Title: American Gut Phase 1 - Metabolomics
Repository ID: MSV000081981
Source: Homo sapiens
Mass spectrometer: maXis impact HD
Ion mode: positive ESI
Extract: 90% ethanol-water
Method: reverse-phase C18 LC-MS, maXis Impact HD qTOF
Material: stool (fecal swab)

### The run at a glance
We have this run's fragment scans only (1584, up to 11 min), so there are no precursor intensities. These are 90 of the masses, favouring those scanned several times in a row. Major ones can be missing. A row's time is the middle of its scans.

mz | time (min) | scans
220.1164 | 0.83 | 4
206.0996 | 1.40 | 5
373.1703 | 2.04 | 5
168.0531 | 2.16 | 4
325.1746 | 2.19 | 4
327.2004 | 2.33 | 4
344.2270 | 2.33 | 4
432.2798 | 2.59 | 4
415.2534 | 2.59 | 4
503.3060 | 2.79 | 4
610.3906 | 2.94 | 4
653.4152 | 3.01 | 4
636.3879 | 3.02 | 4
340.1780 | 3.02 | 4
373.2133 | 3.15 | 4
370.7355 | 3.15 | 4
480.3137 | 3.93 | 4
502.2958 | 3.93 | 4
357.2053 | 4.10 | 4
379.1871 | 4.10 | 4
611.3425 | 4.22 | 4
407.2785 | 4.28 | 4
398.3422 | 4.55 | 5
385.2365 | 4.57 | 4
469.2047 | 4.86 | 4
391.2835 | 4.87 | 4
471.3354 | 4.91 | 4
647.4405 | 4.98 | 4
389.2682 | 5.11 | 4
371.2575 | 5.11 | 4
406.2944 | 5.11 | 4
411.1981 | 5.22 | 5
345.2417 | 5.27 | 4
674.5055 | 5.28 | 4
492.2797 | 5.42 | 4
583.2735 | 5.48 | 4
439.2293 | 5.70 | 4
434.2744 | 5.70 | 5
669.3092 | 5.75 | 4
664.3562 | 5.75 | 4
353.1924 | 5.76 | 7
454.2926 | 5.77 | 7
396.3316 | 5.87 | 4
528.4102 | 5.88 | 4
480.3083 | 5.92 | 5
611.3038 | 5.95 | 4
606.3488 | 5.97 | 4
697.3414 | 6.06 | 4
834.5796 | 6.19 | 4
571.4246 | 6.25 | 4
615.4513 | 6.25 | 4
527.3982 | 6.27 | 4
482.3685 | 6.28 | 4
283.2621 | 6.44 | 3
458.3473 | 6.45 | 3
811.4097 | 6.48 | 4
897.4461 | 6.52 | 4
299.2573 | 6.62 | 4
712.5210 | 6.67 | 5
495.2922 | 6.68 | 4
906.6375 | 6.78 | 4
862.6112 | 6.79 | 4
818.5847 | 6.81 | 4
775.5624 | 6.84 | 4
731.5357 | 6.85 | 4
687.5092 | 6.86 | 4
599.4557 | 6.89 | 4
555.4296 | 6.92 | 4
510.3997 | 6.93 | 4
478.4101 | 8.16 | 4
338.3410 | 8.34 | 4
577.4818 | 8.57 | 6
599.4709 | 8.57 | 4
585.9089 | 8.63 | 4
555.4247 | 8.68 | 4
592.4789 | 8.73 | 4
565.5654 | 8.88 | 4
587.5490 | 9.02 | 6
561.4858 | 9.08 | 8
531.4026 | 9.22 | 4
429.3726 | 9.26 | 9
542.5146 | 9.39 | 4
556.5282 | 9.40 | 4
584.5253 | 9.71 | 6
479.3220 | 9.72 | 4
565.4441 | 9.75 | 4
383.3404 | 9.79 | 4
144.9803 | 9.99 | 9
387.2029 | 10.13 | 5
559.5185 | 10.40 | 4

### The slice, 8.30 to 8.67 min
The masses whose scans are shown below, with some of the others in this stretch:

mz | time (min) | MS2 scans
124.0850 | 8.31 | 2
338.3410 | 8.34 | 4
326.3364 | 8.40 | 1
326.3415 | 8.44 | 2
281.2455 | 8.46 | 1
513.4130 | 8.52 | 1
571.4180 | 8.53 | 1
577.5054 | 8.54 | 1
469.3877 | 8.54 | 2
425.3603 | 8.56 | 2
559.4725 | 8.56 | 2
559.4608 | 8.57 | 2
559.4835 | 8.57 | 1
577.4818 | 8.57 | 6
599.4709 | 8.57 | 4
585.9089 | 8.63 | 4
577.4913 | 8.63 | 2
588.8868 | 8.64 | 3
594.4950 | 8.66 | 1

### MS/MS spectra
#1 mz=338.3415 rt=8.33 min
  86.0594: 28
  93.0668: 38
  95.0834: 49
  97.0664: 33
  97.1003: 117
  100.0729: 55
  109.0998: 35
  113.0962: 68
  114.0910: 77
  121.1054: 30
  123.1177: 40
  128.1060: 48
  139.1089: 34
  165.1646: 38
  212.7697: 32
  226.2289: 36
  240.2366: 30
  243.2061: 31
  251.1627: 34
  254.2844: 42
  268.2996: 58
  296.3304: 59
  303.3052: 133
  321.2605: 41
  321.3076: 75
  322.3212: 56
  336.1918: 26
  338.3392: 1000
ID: Probably FA 22:1 amide, C22H43NO, as [M+H]+.

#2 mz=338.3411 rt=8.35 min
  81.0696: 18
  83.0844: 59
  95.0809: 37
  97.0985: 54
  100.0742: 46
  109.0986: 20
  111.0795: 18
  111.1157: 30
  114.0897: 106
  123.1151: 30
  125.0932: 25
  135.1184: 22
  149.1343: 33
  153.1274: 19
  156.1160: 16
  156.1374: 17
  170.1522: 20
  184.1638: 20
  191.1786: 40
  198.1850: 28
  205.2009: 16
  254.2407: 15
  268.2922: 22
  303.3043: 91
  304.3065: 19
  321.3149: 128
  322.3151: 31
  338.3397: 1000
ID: Probably FA 22:1 amide, C22H43NO, as [M+H]+.

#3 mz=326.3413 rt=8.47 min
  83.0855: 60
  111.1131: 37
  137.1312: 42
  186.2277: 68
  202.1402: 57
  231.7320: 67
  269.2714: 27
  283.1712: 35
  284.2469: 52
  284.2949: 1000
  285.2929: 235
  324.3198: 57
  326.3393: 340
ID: Ion formula C21H44NO+; adduct and structure open. This scan alone may not settle the call. Confidence 0.94.
Peaks: 83.0855 = C6H11+; 284.2949 = C18H38NO+ (loss of C3H6); 326.3393 = C21H44NO+ precursor
Ranked candidates for C21H43NO [M+H]+: 12% N-propyloctadecanamide, CCCCCCCCCCCCCCCCCC(=O)NCCC; 88% other

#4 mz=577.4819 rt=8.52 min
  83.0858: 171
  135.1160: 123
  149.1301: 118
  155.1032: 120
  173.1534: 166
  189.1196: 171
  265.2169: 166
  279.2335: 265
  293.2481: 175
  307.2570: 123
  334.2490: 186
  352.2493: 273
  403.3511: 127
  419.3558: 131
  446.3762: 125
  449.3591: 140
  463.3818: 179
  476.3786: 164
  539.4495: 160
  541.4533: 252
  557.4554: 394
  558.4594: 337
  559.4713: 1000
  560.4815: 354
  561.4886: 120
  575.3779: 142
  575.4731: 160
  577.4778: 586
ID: Tentative composition C36H65O5+.

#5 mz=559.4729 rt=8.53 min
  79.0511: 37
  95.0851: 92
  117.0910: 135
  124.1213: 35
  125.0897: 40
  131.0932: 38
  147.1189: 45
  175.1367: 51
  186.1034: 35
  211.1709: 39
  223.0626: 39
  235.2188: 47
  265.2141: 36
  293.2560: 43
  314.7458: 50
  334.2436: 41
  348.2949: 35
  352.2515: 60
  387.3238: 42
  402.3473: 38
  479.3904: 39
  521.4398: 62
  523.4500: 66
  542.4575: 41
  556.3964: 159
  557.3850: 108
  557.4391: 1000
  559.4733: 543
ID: Tentative composition C36H63O4+. This scan alone may not settle the call. Some main peaks are unassigned, so the spectrum may be mixed.

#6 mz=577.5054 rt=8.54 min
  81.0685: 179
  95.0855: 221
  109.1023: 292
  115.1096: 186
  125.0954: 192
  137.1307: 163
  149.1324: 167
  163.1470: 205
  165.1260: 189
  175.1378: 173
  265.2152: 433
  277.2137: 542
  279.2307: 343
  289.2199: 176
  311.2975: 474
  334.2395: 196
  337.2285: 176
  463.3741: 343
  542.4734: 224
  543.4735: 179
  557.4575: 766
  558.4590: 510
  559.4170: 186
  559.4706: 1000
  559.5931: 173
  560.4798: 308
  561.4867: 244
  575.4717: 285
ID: Candidate ion formulas, none certain: C34H65N4O3+, score 0.23. Mass differences fit NH3 to 560.4798. Small ions: 163.1470 C12H19+, 149.1324 C11H17+, 95.0855 C7H11+.

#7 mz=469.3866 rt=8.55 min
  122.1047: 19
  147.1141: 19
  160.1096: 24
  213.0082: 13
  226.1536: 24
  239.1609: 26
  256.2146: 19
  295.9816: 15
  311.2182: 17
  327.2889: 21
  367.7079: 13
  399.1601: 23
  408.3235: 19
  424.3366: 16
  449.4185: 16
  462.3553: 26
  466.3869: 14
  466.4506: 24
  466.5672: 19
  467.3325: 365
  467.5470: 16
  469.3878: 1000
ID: Tentative composition C26H54NaO5+. This ion alone may not settle the call.

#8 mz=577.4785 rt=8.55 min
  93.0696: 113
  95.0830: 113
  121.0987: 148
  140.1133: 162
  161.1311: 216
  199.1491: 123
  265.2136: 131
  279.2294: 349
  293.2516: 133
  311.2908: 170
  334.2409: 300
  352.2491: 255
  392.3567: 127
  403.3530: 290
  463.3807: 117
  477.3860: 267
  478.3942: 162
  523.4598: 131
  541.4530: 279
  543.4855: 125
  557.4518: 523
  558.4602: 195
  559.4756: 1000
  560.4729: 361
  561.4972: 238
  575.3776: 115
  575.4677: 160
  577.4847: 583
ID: Tentative composition C36H65O5+. This scan alone may not settle the call.

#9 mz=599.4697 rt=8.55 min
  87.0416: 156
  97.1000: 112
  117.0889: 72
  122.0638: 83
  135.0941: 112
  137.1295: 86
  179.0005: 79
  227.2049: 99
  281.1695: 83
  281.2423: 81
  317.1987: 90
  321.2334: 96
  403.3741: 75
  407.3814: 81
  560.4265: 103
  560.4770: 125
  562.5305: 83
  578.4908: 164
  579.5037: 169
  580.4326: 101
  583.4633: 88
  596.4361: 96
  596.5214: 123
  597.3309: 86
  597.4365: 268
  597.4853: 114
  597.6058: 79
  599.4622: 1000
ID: Unknown.

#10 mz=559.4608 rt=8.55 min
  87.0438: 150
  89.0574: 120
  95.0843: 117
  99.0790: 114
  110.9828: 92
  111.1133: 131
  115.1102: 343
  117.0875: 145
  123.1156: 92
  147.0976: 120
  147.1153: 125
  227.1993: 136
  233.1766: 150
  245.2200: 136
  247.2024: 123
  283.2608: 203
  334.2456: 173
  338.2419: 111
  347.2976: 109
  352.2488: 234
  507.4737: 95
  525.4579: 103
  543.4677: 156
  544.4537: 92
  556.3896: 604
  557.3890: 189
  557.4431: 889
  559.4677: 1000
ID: Small ions: 87.0438 C4H7O2+.

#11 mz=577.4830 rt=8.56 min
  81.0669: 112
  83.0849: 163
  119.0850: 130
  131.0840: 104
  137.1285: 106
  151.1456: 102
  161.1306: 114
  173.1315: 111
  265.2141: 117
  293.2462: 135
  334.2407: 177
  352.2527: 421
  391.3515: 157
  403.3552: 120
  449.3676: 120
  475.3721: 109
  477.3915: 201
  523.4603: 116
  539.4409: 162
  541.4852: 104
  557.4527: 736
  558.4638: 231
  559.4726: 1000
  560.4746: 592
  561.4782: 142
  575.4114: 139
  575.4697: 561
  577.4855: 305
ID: Ion formula C36H65O5+; adduct and structure open.

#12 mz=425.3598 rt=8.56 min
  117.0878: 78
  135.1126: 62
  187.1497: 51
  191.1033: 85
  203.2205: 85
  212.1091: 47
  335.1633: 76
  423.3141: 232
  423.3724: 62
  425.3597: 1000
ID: Tentative composition C26H49O4+. This scan alone may not settle the call.

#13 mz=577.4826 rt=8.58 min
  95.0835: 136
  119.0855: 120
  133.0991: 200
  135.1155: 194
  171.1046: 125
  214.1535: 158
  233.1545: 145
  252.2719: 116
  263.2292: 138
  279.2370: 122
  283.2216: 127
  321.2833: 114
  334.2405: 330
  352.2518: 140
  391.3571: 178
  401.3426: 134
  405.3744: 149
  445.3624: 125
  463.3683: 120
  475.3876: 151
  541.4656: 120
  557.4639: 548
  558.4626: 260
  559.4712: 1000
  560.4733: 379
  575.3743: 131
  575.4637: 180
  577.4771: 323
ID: Ion formula C36H65O5+; adduct and structure open. Some main peaks are unassigned, so the spectrum may be mixed.

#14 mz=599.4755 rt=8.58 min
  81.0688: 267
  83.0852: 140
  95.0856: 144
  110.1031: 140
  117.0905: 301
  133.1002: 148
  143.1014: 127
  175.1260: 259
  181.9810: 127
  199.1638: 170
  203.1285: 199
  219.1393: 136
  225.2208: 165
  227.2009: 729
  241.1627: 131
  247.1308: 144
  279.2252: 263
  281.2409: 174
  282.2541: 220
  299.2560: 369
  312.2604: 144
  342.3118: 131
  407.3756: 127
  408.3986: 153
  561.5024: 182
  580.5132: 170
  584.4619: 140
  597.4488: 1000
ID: Small ions: 133.1002 C10H13+, 95.0856 C7H11+, 83.0852 C6H11+.

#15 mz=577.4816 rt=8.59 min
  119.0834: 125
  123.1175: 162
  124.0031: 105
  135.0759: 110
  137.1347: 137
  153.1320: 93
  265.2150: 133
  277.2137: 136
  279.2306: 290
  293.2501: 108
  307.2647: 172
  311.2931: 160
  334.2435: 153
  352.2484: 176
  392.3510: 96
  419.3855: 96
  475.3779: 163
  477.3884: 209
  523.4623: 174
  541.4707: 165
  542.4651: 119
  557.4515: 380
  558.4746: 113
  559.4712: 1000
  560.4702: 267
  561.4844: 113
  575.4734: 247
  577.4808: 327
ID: Ion formula C36H65O5+; adduct and structure open.

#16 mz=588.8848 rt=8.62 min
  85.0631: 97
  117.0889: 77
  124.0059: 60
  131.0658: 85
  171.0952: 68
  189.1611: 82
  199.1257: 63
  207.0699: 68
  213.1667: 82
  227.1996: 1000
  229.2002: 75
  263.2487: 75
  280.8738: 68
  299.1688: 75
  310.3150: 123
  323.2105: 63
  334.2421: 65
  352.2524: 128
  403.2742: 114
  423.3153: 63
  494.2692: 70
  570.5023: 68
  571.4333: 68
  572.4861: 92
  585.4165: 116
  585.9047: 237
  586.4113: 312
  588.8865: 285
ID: No annotation.

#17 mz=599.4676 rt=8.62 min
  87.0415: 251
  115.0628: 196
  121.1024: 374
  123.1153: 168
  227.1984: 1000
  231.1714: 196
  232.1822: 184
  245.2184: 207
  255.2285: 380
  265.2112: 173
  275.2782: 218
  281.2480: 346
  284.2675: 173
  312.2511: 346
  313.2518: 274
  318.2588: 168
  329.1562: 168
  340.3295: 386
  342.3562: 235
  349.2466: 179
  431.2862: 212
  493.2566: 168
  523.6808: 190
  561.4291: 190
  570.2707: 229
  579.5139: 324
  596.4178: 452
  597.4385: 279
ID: Tentative composition C36H64NaO5+. This ion alone may not settle the call.

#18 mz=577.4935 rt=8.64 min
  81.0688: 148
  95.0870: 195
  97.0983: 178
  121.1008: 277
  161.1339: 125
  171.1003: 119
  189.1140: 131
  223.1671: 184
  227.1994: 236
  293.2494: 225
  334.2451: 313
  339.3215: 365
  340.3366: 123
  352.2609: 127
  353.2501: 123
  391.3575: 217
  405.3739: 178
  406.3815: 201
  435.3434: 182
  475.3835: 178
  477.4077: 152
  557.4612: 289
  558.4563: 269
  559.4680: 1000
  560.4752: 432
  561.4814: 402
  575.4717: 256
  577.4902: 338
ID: Small ions: 121.1008 C9H13+.

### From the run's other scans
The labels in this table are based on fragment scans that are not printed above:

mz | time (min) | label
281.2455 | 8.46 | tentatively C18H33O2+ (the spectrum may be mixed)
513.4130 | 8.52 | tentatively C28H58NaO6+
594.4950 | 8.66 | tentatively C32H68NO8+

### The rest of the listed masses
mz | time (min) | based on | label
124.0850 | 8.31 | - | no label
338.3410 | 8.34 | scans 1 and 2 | likely FA 22:1 amide, C22H43NO [M+H]+, usually a lab contaminant
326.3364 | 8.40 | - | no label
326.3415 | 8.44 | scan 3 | probably C21H44NO+
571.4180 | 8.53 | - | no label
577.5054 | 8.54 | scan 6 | no label
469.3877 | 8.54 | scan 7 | tentatively C26H54NaO5+
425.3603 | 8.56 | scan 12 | tentatively C26H49O4+
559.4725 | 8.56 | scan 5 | tentatively C36H63O4+ (the spectrum may be mixed)
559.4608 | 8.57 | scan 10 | no label
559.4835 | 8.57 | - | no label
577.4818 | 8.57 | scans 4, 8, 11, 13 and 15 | tentatively C36H65O5+
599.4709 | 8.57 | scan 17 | tentatively C36H64NaO5+
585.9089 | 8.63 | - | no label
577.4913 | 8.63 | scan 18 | no label
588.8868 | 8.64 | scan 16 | no label